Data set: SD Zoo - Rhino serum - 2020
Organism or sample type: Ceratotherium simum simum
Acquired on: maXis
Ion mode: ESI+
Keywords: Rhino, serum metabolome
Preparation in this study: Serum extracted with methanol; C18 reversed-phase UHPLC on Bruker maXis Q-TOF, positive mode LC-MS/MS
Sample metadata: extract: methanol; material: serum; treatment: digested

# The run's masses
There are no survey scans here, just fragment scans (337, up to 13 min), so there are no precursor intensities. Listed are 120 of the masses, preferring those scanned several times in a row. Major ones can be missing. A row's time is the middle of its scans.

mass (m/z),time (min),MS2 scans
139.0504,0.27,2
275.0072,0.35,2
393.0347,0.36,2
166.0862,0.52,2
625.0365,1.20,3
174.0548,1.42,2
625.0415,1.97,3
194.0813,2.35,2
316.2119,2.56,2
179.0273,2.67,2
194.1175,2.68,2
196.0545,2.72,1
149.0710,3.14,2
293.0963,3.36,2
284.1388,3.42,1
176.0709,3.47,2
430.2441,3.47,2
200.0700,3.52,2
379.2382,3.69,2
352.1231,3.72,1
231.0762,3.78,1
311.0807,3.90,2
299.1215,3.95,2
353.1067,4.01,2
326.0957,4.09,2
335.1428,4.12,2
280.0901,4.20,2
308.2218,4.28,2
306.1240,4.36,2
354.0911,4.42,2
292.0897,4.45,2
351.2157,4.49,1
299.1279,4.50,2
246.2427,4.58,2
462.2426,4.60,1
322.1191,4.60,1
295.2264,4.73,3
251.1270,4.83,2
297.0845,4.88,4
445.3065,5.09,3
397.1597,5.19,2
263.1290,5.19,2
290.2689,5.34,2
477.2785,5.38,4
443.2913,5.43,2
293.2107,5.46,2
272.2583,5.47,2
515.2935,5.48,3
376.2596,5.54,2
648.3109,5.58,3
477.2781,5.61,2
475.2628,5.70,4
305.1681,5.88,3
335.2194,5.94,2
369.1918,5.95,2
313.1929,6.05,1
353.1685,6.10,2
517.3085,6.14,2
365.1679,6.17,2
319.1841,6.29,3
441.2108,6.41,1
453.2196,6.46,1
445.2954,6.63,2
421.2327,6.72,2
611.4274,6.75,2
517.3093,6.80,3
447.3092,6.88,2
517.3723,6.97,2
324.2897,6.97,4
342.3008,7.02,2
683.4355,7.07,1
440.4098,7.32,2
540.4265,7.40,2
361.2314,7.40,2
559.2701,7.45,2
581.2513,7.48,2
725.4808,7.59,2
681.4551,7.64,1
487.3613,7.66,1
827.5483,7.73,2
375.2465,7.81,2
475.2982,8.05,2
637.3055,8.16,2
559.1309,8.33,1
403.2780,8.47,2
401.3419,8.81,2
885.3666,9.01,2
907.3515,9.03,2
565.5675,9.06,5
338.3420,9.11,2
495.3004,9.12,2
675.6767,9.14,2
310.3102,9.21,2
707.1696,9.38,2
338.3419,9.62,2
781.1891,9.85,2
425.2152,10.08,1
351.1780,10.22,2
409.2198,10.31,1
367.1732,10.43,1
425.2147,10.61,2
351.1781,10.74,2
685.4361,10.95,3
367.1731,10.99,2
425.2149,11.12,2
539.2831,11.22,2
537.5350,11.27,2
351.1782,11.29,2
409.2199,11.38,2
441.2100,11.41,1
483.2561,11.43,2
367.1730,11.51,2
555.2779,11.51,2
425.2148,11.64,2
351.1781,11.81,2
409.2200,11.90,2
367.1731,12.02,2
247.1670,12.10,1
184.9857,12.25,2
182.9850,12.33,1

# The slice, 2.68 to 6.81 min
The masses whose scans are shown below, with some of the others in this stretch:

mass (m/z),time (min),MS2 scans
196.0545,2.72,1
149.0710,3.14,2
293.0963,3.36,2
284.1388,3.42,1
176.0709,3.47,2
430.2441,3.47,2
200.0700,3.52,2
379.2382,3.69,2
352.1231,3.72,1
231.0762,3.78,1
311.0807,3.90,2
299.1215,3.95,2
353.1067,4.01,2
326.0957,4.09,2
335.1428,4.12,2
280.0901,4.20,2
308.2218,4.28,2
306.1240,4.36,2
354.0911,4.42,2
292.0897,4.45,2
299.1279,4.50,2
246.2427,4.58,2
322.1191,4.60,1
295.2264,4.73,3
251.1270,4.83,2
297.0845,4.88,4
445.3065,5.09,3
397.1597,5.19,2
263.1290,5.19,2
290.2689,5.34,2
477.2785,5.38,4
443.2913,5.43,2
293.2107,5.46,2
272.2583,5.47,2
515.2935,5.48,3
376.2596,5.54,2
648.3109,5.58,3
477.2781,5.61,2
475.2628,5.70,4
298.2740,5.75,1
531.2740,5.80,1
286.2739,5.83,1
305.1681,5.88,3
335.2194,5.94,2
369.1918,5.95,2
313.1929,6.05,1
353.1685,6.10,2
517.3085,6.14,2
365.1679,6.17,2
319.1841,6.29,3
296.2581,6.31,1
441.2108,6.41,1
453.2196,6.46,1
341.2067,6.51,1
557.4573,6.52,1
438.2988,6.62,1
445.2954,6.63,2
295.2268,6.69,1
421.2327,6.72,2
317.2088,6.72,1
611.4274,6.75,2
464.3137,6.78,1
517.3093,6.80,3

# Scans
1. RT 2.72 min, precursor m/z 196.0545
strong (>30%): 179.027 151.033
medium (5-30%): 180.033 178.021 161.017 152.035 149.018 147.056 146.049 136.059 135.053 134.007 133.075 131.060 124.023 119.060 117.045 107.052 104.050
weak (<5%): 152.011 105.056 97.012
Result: Ion C8H10N3OS+, likely [M+H]+ of C8H9N3OS; structure open.
Annotated peaks: 179.027 C8H7N2OS+ (NH3 lost) | 161.017 C8H5N2S+ (H2O + NH3 lost) | 151.033 C7H7N2S+ (CH3NO lost) | 147.056 C8H7N2O+ (H3NS lost) | 133.075 C8H9N2+ (HNOS lost) | 131.060 C8H7N2+ (H3NOS lost) | 119.060 C7H7N2+ (CH3NOS lost) | 117.045 C7H5N2+ (CH5NOS lost) | 104.050 C7H6N+ (CH4N2OS lost)

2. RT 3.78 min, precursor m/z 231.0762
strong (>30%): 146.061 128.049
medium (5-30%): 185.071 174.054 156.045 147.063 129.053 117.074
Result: Ion C12H11N2O3+, likely [M+H]+ of C12H10N2O3; structure open. This spectrum alone may not be enough to confirm it.
Annotated peaks: 185.071 C11H9N2O+ (CH2O2 lost) | 156.045 C10H6NO+ (C2H5NO2 lost) | 128.049 C9H6N+
Possible structures for C12H10N2O3 [M+H]+ (probability): 2-(quinoline-2-carbonylamino)acetic acid, O=C(O)CNC(=O)c1ccc2ccccc2n1, p=35% | 2-(isoquinoline-1-carbonylamino)acetic acid, O=C(O)CNC(=O)c1nccc2ccccc12 (in silico), p=3% | none of these, p=62%

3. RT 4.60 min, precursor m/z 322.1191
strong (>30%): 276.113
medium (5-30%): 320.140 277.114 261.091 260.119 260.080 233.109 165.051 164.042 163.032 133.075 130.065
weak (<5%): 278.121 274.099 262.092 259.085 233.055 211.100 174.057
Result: Mass differences fit CH2O2 to 276.113. By mass alone: 130.065 C9H8N+. Tentative formulas, best first: C18H16N3O3+ 0.49. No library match.

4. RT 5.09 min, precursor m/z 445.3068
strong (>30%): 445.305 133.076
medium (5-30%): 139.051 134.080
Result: By mass alone: 139.051 C6H7N2O2+, 133.076 C8H9N2+. No confident formula. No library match.

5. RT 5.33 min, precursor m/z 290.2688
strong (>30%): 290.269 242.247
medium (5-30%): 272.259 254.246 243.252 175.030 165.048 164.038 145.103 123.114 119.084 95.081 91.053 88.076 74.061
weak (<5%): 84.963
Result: Best ion formula, uncertain: C16H36NO3+. Another ion of the same compound would help confirm this.
Annotated peaks: 290.269 C16H36NO3+ precursor | 272.259 C16H34NO2+ (H2O lost) | 242.247 C15H32NO+ (CH4O2 lost) | 88.076 C4H10NO+

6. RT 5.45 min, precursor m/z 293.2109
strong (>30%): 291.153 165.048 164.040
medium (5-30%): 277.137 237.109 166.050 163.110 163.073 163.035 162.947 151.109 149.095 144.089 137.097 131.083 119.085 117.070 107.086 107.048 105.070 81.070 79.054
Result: Ion formula C18H29O3+; adduct and structure open. This scan alone may not settle the call. Some main peaks are unassigned, so the spectrum may be mixed.

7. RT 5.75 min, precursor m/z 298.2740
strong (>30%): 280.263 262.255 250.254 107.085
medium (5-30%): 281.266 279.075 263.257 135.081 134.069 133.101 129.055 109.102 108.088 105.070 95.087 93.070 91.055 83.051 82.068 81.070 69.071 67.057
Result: A weak lead: SPB 18:2;O2, C18H35NO2, [M+H]+.
Annotated peaks: 280.263 C18H34NO+ (H2O lost) | 250.254 C17H32N+ (CH4O2 lost) | 135.081 C9H11O+ | 133.101 C10H13+ | 109.102 C8H13+ | 107.085 C8H11+ | 105.070 C8H9+ | 93.070 C7H9+ | 81.070 C6H9+ | 69.071 C5H9+

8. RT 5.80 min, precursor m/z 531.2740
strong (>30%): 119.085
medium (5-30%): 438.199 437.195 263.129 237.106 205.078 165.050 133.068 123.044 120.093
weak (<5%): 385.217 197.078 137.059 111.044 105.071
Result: By mass alone: 123.044 C7H7O2+, 119.085 C9H11+. No confident formula. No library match.

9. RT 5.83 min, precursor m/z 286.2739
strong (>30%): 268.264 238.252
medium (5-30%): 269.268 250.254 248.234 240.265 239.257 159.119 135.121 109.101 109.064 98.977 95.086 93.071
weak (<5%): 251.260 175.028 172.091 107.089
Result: Ion C17H36NO2+, likely [M+H]+ of C17H35NO2; structure open. Class: Organooxygen compounds. This scan alone may not settle the call.
Annotated peaks: 268.264 C17H34NO+ (H2O lost) | 250.254 C17H32N+ (2 H2O lost) | 109.101 C8H13+ | 109.064 C7H9O+ | 95.086 C7H11+ | 93.071 C7H9+

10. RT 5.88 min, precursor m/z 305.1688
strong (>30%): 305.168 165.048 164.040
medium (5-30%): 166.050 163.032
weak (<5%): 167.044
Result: Tentative formulas, best first: C17H25N2OS+ 0.23. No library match.

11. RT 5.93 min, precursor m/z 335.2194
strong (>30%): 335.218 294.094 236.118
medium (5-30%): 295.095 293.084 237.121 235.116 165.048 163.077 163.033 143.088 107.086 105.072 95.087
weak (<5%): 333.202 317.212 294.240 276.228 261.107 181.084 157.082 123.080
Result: Best ion formula, uncertain: C18H32NaO4+. This scan alone may not settle the call.

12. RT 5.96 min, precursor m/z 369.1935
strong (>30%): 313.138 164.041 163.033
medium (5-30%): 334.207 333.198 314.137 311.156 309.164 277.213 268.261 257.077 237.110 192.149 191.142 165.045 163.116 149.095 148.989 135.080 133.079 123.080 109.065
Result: By mass alone: 135.080 C9H11O+, 109.065 C7H9O+. No confident formula. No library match.

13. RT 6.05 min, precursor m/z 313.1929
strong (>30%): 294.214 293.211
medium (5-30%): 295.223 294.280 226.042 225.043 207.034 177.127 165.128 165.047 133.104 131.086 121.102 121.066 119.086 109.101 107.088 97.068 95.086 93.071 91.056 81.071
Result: By mass alone: 165.128 C11H17O+, 131.086 C10H11+, 119.086 C9H11+, 109.101 C8H13+, 95.086 C7H11+, 81.071 C6H9+. No confident formula. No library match.

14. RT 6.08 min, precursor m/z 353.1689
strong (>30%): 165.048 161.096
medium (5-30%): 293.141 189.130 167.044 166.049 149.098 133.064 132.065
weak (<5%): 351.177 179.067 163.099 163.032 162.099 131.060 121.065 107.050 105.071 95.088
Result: Tentative formulas, best first: C21H25N2OS+ 0.10. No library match.

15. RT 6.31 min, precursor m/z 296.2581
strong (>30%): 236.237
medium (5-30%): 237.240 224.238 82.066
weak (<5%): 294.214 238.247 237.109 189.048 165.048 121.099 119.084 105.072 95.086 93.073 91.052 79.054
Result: Best ion formula, uncertain: C18H34NO2+. Another ion of the same compound would help confirm this.
Annotated peaks: 236.237 C16H30N+ (C2H4O2 lost) | 224.238 C15H30N+ (C3H4O2 lost) | 82.066 C5H8N+

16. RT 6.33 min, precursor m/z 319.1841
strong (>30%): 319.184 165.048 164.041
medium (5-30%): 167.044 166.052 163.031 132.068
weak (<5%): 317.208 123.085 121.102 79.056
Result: Tentative formulas, best first: C18H27N2OS+ 0.68. If right, neutral C18H26N2OS, [M+H]+. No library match.

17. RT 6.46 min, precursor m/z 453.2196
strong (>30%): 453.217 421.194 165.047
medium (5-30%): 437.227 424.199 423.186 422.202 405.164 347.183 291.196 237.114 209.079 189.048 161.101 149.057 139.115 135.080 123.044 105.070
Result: Mass differences fit CH4O to 421.194. By mass alone: 105.070 C8H9+. No confident formula. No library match.

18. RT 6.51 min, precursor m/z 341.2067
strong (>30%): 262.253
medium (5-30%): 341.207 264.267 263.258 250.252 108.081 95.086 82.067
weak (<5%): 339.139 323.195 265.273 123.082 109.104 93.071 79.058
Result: By mass alone: 108.081 C7H10N+, 95.086 C7H11+. No confident formula. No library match.

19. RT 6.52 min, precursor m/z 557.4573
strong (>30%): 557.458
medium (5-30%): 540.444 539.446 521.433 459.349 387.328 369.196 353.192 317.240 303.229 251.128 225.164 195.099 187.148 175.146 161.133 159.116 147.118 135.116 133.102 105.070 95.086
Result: Best ion formula, uncertain: C36H61O4+.

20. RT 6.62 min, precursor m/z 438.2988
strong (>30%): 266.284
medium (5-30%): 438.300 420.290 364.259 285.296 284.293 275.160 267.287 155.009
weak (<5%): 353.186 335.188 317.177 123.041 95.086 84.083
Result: No confident formula. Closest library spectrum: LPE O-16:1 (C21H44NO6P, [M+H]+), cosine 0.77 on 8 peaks; too weak to name it.

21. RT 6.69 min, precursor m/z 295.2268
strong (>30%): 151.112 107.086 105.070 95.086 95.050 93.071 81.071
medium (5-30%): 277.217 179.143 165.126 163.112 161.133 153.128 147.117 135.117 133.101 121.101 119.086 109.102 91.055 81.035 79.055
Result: Ion C18H31O3+, likely [M+H]+ of C18H30O3; structure open. Class: Fatty Acyls.
Annotated peaks: 277.217 C18H29O2+ (H2O lost) | 179.143 C12H19O+ | 163.112 C11H15O+ | 161.133 C12H17+ | 153.128 C10H17O+ | 151.112 C10H15O+ | 147.117 C11H15+ | 135.117 C10H15+ | 133.101 C10H13+ | 121.101 C9H13+ | 119.086 C9H11+ | 109.102 C8H13+ | 107.086 C8H11+ | 105.070 C8H9+ | 95.086 C7H11+ | 95.050 C6H7O+ | 93.071 C7H9+ | 91.055 C7H7+ | 79.055 C6H7+

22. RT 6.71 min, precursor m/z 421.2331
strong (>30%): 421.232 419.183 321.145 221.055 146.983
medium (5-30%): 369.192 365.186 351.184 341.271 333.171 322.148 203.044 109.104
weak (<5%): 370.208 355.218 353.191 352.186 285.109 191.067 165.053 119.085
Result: Likely Tri(butoxyethyl)phosphate, CCCCOCCOP(=O)(OCCOCCCC)OCCOCCCC (C18H39O7P, [M+Na]+). Class: Organic phosphoric acids and derivatives. This scan alone may not settle the call.
Annotated peaks: 421.232 C18H39NaO7P+ precursor | 321.145 C12H27NaO6P+ | 285.109 C10H22O7P+ | 221.055 C6H15NaO5P+ | 203.044 C6H13NaO4P+ | 146.983 C2H5NaO4P+ | 119.085 C9H11+
Possible structures for C18H39O7P [M+Na]+ (probability): Tri(butoxyethyl)phosphate, CCCCOCCOP(=O)(OCCOCCCC)OCCOCCCC, p=73% | tris[2-(2-methylpropoxy)ethyl] phosphate, CC(C)COCCOP(=O)(OCCOCC(C)C)OCCOCC(C)C, p=7% | none of these, p=20%

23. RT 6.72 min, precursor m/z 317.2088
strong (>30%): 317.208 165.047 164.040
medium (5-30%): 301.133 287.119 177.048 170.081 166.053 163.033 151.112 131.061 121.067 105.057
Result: Comes out with scan 21, and the two masses fit one molecule, C18H30O3, as [M+H]+ there and [M+Na]+ here. So this ion is probably C18H30NaO3+.

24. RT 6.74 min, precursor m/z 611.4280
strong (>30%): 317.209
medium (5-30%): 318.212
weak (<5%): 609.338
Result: Elutes with scan 21, and the two masses fit one molecule, C18H30O3, as [M+H]+ there and [2M+Na]+ here. That would make the ion C36H60NaO6+.
Annotated peaks: 317.209 C18H30NaO3+

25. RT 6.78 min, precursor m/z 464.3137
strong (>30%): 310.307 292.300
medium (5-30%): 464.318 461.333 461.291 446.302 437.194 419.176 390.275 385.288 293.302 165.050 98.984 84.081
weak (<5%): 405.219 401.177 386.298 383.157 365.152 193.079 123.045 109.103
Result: [M+H]+ of LPE O-18:2, C23H46NO6P. This scan alone may not settle the call.
Annotated peaks: 464.318 C23H47NO6P+ precursor | 446.302 C23H45NO5P+ (H2O lost) | 385.288 C22H42O3P+ (CH5NO3 lost) | 292.300 C20H38N+ | 98.984 H4O4P+ | 84.081 C5H10N+

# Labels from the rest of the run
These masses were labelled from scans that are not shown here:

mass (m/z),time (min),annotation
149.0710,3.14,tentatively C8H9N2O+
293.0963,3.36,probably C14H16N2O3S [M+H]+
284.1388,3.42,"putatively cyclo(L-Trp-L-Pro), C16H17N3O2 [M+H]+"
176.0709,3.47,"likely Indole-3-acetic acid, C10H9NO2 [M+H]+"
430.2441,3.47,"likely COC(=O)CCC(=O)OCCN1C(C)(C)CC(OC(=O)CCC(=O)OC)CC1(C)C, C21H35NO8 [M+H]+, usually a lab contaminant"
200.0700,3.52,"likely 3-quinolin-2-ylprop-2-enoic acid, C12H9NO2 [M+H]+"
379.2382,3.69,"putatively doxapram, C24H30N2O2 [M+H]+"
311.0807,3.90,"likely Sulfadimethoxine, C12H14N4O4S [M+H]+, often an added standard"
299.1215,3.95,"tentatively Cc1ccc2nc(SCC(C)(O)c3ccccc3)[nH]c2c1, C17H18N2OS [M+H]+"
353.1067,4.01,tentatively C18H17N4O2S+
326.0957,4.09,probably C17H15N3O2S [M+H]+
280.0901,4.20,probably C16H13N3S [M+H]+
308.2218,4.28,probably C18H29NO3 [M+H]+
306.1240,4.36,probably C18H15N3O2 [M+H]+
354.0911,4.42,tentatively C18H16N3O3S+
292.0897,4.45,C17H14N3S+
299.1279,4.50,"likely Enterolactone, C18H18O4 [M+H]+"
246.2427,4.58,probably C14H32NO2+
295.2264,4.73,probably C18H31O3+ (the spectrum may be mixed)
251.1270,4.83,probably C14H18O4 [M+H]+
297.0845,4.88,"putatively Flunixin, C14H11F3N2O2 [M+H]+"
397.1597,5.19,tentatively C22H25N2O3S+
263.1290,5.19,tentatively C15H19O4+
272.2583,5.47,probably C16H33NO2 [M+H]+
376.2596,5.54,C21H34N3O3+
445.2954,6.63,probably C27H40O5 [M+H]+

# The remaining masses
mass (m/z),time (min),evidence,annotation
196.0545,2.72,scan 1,probably C8H9N3OS [M+H]+
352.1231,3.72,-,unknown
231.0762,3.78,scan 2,probably C12H10N2O3 [M+H]+
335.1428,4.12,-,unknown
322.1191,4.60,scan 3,unknown
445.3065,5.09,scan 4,unknown
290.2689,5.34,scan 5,tentatively C16H36NO3+
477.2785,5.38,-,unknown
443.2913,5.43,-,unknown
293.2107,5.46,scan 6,probably C18H29O3+ (the spectrum may be mixed)
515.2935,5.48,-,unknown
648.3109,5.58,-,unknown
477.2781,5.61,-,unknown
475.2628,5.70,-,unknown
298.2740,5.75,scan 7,"tentatively SPB 18:2;O2, C18H35NO2 [M+H]+"
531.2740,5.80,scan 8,unknown
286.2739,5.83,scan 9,probably C17H35NO2 [M+H]+
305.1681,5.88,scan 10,unknown
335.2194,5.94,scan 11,tentatively C18H32NaO4+
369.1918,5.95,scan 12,unknown
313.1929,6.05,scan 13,unknown
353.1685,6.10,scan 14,unknown
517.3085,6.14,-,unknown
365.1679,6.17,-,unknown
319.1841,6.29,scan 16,unknown
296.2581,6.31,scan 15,tentatively C18H34NO2+
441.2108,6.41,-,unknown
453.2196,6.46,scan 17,unknown
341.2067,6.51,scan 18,unknown
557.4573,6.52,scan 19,tentatively C36H61O4+
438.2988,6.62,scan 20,unknown
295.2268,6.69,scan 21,probably C18H30O3 [M+H]+
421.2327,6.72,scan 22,"likely Tri(butoxyethyl)phosphate, C18H39O7P [M+Na]+, usually a lab contaminant"
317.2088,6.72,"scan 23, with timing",probably [M+Na]+ of the molecule that gives 295.2268 (C18H30O3)
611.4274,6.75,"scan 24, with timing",probably [2M+Na]+ of the molecule that gives 295.2268 (C18H30O3)
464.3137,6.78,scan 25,"likely LPE O-18:2, C23H46NO6P [M+H]+"
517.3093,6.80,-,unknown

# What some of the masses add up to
- At 6.69 min, 3 masses probably come from one molecule, C18H30O3: 295.2268 [M+H]+, 317.2088 [M+Na]+ and 611.4274 [2M+Na]+.